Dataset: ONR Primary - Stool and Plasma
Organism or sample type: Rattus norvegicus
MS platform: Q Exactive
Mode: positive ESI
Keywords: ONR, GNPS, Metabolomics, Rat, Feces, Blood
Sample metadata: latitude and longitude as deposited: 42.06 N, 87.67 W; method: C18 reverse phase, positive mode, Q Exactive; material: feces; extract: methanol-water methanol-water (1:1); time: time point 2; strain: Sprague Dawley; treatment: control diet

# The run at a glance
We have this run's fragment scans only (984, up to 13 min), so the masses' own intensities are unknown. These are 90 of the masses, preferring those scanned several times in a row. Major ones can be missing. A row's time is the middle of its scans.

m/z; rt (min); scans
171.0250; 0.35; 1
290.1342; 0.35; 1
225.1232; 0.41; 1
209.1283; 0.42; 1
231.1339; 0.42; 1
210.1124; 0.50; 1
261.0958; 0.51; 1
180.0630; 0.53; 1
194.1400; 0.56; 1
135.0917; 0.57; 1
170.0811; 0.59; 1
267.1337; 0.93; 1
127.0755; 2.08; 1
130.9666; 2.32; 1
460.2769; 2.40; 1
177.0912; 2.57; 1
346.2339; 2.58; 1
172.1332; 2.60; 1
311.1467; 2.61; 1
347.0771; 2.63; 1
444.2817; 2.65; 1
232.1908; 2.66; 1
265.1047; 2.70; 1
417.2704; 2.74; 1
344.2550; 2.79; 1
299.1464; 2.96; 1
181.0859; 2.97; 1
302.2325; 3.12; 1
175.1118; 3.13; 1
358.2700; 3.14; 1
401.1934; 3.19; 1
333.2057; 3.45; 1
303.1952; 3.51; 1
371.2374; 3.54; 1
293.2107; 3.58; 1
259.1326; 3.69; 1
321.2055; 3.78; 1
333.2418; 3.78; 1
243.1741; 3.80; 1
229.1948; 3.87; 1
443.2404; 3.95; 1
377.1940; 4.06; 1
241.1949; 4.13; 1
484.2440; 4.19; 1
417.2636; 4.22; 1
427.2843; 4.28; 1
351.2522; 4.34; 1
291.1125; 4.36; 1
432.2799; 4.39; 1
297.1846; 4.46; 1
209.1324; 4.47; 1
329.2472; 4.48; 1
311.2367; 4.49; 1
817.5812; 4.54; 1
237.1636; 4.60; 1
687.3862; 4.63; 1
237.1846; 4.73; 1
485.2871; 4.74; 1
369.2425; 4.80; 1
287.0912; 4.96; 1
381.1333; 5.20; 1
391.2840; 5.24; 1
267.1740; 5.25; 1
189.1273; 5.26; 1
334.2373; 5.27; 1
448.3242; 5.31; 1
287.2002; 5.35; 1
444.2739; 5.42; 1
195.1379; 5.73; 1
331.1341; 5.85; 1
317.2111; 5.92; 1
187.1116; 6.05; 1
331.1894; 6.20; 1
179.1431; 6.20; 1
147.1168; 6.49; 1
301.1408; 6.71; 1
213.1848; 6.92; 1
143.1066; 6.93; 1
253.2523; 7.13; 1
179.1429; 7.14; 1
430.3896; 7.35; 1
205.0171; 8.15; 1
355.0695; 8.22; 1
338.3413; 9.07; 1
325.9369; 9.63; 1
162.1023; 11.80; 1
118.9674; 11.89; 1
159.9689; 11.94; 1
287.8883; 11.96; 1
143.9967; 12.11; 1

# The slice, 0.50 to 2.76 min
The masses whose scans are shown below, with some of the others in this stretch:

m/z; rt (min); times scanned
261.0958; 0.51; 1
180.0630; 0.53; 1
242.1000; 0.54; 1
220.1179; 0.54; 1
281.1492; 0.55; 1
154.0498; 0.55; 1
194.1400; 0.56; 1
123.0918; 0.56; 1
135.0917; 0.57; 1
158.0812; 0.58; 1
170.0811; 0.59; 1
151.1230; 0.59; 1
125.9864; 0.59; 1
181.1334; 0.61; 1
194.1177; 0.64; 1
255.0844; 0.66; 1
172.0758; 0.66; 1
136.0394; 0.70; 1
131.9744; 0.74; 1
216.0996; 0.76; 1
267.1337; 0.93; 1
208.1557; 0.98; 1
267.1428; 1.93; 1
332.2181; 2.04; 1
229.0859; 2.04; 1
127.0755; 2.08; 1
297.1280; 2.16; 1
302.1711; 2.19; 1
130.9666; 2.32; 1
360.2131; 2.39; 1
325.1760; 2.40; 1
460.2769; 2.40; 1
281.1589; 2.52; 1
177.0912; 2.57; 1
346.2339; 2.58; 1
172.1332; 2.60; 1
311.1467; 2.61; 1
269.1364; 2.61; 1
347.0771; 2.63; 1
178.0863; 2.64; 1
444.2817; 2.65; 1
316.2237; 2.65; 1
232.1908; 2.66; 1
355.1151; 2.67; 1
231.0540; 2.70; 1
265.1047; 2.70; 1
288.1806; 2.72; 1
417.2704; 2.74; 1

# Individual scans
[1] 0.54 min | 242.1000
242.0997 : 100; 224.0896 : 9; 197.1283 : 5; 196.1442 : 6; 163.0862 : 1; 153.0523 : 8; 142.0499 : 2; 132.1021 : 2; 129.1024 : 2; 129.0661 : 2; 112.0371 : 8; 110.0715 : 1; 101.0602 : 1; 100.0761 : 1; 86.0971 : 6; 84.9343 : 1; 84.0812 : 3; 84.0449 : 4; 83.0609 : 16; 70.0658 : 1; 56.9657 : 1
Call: Likely pantothenic acid, CC(C)(CO)C(O)C(=O)NCCC(=O)O (C9H17NO5, [M+Na]+). Estimated probability 0.87. Likely class: Organooxygen compounds.
Candidates for C9H17NO5 [M+Na]+, with the chance of each: pantothenic acid, CC(C)(CO)C(O)C(=O)NCCC(=O)O: 0.87; none of these: 0.13
Fragment ions: 242.0997: C9H17NNaO5+ precursor; 224.0896: C9H15NNaO4+ (loss of H2O); 153.0523: C6H10NaO3+ (loss of C3H7NO2); 142.0499: C6H8NO3+; 132.1021: C6H14NO2+; 112.0371: C3H7NNaO2+; 101.0602: C5H9O2+; 100.0761: C5H10NO+; 86.0971: C5H12N+; 84.0812: C5H10N+; 84.0449: C4H6NO+; 70.0658: C4H8N+

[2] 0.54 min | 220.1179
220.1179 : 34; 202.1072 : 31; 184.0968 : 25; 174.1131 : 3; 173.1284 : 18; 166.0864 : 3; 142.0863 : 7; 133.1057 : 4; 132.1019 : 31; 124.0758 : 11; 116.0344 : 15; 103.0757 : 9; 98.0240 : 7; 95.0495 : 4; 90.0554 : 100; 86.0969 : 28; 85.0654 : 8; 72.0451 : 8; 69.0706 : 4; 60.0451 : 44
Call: Comes out with scan 1, and together they fit one molecule, C9H17NO5, as [M+Na]+ there and [M+H]+ here. Likely pantothenic acid, CC(C)(CO)C(O)C(=O)NCCC(=O)O (C9H17NO5, [M+H]+). Estimated probability 0.84.
Candidates for C9H17NO5 [M+H]+, with the chance of each: pantothenic acid, CC(C)(CO)C(O)C(=O)NCCC(=O)O: 0.84; none of these: 0.16
Fragment ions: 220.1179: C9H18NO5+ precursor; 202.1072: C9H16NO4+ (loss of H2O); 184.0968: C9H14NO3+ (loss of 2 H2O); 142.0863: C7H12NO2+ (loss of C2H6O3); 132.1019: C6H14NO2+ (loss of C3H4O3); 124.0758: C7H10NO+; 116.0344: C4H6NO3+ (piece *C(=O)NCCC(=O)O); 103.0757: C5H11O2+ (piece *C(O)C(C)(C)CO); 98.0240: C4H4NO2+; 95.0495: C6H7O+; 90.0554: C3H8NO2+; 86.0969: C5H12N+; 85.0654: C5H9O+; 72.0451: C3H6NO+; 60.0451: C2H6NO+

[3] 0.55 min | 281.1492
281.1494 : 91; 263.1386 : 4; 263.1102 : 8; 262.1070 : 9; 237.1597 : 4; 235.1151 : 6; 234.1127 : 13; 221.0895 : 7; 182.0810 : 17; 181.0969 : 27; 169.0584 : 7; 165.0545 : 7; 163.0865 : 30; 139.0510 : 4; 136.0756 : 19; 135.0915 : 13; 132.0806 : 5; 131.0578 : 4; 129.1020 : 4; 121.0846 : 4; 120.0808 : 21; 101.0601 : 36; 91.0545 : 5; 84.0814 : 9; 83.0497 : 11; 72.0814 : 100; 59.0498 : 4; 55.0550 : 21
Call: [M+H]+ of C14H20N2O4; a weak lead is Val-Tyr, CC(C)C(N)C(=O)NC(Cc1ccc(O)cc1)C(=O)O or something close to it. Estimated probability 0.55. Likely class: Carboxylic acids and derivatives.
Fragment ions: 281.1494: C14H21N2O4+ precursor; 234.1127: C13H16NO3+ (loss of CH5NO); 182.0810: C9H12NO3+ (loss of C5H9NO); 181.0969: C9H13N2O2+; 165.0545: C9H9O3+; 163.0865: C9H11N2O+; 136.0756: C8H10NO+; 135.0915: C8H11N2+; 132.0806: C9H10N+; 120.0808: C8H10N+; 101.0601: C5H9O2+; 91.0545: C7H7+; 84.0814: C5H10N+; 83.0497: C5H7O+; 72.0814: C4H10N+; 59.0498: C3H7O+; 55.0550: C4H7+

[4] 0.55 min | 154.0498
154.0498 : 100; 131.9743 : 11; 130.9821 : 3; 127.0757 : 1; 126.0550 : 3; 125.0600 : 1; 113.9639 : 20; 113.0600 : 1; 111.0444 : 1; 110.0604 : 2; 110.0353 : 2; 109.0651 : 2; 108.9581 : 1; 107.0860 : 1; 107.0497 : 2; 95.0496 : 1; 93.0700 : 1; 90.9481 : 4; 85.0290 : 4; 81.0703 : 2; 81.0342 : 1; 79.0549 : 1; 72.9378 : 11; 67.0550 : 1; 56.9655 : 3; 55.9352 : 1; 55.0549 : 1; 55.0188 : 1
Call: Composition C7H8NO3+; not identified further. This scan alone may not settle the call.

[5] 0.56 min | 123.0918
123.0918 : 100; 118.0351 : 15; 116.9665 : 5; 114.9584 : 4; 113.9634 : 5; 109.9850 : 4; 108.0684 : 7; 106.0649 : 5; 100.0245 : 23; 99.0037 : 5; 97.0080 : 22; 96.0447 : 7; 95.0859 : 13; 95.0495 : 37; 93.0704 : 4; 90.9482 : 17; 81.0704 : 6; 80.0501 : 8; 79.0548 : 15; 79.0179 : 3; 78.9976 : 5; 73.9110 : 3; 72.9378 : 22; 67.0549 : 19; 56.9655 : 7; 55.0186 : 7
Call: Tentative composition C7H11N2+. Possibly formed in the source.

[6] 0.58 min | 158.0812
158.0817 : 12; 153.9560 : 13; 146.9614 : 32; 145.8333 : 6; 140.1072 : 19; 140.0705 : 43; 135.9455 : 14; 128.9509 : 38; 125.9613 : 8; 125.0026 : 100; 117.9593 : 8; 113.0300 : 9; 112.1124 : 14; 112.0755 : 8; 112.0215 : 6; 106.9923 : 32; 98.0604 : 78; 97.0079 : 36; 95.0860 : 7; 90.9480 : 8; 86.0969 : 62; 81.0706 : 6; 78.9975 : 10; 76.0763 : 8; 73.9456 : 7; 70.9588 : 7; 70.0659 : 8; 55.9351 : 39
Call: Ion C7H12NO3+, likely [M+H]+ of C7H11NO3; structure open.

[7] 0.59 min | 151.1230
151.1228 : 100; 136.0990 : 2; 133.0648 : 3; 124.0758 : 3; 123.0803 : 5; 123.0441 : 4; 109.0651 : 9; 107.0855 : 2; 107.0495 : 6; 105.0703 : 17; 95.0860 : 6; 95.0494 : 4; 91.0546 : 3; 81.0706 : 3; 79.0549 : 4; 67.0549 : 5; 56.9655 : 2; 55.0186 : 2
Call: Composition C9H15N2+; not identified further. Estimated probability 0.94.
Fragment ions: 151.1228: C9H15N2+ precursor; 136.0990: C8H12N2+•; 107.0855: C8H11+ (loss of CH4N2); 105.0703: C8H9+ (loss of CH6N2); 95.0860: C7H11+ (loss of C2H4N2); 91.0546: C7H7+ (loss of C2H8N2); 81.0706: C6H9+ (loss of C3H6N2); 79.0549: C6H7+ (loss of C3H8N2); 67.0549: C5H7+ (loss of C4H8N2)

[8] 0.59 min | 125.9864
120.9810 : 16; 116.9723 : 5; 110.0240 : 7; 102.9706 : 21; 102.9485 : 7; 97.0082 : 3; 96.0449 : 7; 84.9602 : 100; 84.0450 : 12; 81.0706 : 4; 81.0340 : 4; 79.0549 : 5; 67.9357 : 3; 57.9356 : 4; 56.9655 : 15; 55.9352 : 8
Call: Likely calcium adduct ion: CaC3H4NO2+. Estimated probability 0.65.

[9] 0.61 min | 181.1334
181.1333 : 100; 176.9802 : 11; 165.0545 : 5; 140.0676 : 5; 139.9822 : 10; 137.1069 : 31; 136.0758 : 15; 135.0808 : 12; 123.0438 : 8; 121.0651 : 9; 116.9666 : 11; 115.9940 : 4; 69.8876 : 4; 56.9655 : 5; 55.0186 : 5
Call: Composition C10H17N2O+; not identified further. This scan alone may not settle the call. Estimated probability 0.97.
Candidates for C10H13NO [M+NH4]+, with the chance of each: Methcathinone, CNC(C)C(=O)c1ccccc1: 0.13; none of these: 0.87
Fragment ions: 181.1333: C10H17N2O+ precursor; 137.1069: C8H13N2+ (loss of C2H4O); 136.0758: C8H10NO+ (loss of C2H7N); 135.0808: C9H11O+ (loss of CH6N2); 121.0651: C8H9O+ (loss of C2H8N2); 55.0186: C3H3O+

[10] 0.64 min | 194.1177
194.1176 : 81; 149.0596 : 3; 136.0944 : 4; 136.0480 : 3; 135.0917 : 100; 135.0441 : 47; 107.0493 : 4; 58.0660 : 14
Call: Tentative composition C11H16NO2+.

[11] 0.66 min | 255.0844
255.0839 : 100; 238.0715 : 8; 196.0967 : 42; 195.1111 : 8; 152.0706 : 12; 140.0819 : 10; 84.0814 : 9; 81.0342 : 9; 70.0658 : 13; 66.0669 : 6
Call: Low-mass fragments fit 152.0706 C8H10NO2+, 140.0819 C6H10N3O+.

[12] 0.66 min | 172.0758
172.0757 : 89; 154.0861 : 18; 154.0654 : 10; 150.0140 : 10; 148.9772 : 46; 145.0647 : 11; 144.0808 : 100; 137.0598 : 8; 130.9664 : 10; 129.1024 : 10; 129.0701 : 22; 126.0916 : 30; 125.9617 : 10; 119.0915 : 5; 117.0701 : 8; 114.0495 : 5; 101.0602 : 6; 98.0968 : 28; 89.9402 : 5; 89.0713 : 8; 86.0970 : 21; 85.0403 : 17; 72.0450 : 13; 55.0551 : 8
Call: Composition C11H10NO+; not identified further. This scan alone may not settle the call.

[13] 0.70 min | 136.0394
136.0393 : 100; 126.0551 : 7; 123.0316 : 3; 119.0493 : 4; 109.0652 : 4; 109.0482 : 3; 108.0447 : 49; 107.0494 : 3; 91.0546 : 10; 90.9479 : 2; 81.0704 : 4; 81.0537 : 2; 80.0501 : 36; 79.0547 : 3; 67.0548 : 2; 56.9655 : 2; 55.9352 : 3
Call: Tentatively 5-Aminosalicylic acid, Nc1ccc(O)c(C(=O)O)c1 (C7H7NO3, [M+H-H2O]+). Estimated probability 0.65. Likely class: Benzene and substituted derivatives.
Candidates for C7H7NO3 [M+H-H2O]+, with the chance of each: 5-Aminosalicylic acid, Nc1ccc(O)c(C(=O)O)c1: 0.65; 3-Hydroxyanthranilic acid, Nc1c(O)cccc1C(=O)O: 0.06; 3-aminosalicylic acid, Nc1cccc(C(=O)O)c1O: 0.04; none of these: 0.25
Fragment ions: 136.0393: C7H6NO2+ precursor; 108.0447: C6H6NO+ (loss of CO); 80.0501: C5H6N+ (loss of C2O2)

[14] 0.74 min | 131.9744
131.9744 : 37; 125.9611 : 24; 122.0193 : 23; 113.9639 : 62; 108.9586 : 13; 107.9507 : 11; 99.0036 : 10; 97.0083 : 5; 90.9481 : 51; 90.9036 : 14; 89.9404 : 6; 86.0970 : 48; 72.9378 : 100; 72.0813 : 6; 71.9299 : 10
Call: Reads as inorganic or metal-containing ion. Estimated probability 0.80.

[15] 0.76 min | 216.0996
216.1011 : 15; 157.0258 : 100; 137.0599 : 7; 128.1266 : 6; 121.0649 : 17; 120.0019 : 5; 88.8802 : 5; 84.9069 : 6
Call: Ion C11H15NNaO2+, likely [M+Na]+ of C11H15NO2; structure open. This scan alone may not settle the call. Estimated probability 0.79.
Candidates for C11H15NO2 [M+Na]+, with the chance of each: Methedrone, CNC(C)C(=O)c1ccc(OC)cc1: 0.14; none of these: 0.86
Fragment ions: 216.1011: C11H15NNaO2+ precursor; 157.0258: C8H6NaO2+ (loss of C3H9N); 137.0599: C8H9O2+ (loss of C3H6NNa); 121.0649: C8H9O+ (loss of C3H6NNaO)

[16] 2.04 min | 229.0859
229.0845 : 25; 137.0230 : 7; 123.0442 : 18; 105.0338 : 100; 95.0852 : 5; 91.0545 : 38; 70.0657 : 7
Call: Composition C14H13O3+; not identified further. Estimated probability 1.00.
Fragment ions: 229.0845: C14H13O3+ precursor; 137.0230: C7H5O3+ (loss of C7H8); 123.0442: C7H7O2+; 105.0338: C7H5O+; 91.0545: C7H7+

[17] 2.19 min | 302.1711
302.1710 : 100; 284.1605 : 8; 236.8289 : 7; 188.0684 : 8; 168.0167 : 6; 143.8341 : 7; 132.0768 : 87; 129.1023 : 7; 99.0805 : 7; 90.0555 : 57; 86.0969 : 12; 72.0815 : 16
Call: Formula only (level 4): C13H23N3O5, [M+H]+.
Fragment ions: 302.1710: C13H24N3O5+ precursor; 284.1605: C13H22N3O4+ (loss of H2O); 132.0768: C4H10N3O2+; 129.1023: C6H13N2O+; 99.0805: C6H11O+; 90.0555: C3H8NO2+; 86.0969: C5H12N+; 72.0815: C4H10N+

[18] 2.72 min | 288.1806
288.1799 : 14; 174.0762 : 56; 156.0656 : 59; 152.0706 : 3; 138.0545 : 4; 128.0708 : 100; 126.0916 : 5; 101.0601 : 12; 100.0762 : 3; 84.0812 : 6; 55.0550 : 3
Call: Ion C14H26NO5+, likely [M+H]+ of C14H25NO5; structure open. Estimated probability 0.90. Likely class: Carboxylic acids and derivatives.
Fragment ions: 288.1799: C14H26NO5+ precursor; 174.0762: C7H12NO4+; 156.0656: C7H10NO3+; 138.0545: C7H8NO2+; 128.0708: C6H10NO2+; 126.0916: C7H12NO+; 101.0601: C5H9O2+; 84.0812: C5H10N+

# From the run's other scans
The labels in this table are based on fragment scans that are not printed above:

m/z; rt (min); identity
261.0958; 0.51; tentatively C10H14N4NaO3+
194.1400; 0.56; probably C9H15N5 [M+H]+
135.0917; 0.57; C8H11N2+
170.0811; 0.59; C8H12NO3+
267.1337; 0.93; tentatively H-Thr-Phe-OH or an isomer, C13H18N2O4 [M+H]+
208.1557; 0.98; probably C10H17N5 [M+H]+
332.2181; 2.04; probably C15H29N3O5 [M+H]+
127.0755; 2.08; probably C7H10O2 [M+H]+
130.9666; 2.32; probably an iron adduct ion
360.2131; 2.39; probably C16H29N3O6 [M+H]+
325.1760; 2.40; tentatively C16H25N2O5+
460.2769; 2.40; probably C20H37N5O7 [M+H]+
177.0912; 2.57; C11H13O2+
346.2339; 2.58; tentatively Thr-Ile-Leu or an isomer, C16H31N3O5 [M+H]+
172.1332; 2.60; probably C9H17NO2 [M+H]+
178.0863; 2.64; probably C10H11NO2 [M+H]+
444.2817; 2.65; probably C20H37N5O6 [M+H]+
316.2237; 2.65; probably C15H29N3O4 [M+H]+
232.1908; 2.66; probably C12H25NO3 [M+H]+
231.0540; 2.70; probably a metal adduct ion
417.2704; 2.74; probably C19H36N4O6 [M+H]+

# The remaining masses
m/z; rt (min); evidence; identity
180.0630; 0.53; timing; probably [M+Na]+ of the molecule that gives 158.0812 (C7H11NO3)
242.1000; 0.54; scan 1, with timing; probably [M+Na]+ of the molecule that gives 220.1179 (likely pantothenic acid)
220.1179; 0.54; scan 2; likely pantothenic acid, C9H17NO5 [M+H]+
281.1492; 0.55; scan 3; tentatively Val-Tyr or an isomer, C14H20N2O4 [M+H]+
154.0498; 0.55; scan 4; probably C7H8NO3+
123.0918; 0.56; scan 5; tentatively C7H11N2+
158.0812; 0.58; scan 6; probably C7H11NO3 [M+H]+
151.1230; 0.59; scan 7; C9H15N2+
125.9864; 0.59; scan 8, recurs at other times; probably a calcium adduct ion (perhaps background, or a peak's tail)
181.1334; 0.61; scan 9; probably C10H17N2O+
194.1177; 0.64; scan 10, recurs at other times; tentatively C11H16NO2+ (perhaps background, or a peak's tail)
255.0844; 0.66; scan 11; not assigned
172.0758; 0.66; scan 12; probably C11H10NO+
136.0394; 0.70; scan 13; tentatively 5-Aminosalicylic acid, C7H7NO3 [M+H-H2O]+
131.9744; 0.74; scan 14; probably an inorganic or metal-containing ion
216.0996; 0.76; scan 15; probably C11H15NO2 [M+Na]+
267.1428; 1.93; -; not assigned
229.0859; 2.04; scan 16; C14H13O3+
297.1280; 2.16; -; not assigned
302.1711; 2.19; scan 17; probably C13H23N3O5 [M+H]+
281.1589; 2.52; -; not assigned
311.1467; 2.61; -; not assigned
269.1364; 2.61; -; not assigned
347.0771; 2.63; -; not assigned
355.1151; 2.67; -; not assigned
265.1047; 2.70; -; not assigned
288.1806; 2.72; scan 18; probably C14H25NO5 [M+H]+

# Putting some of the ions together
- At 0.54 min, 2 masses probably come from one molecule, likely pantothenic acid (C9H17NO5): 220.1179 [M+H]+ and 242.1000 [M+Na]+.
- At 0.58 min, 2 masses probably come from one molecule, C7H11NO3: 158.0812 [M+H]+ and 180.0630 [M+Na]+.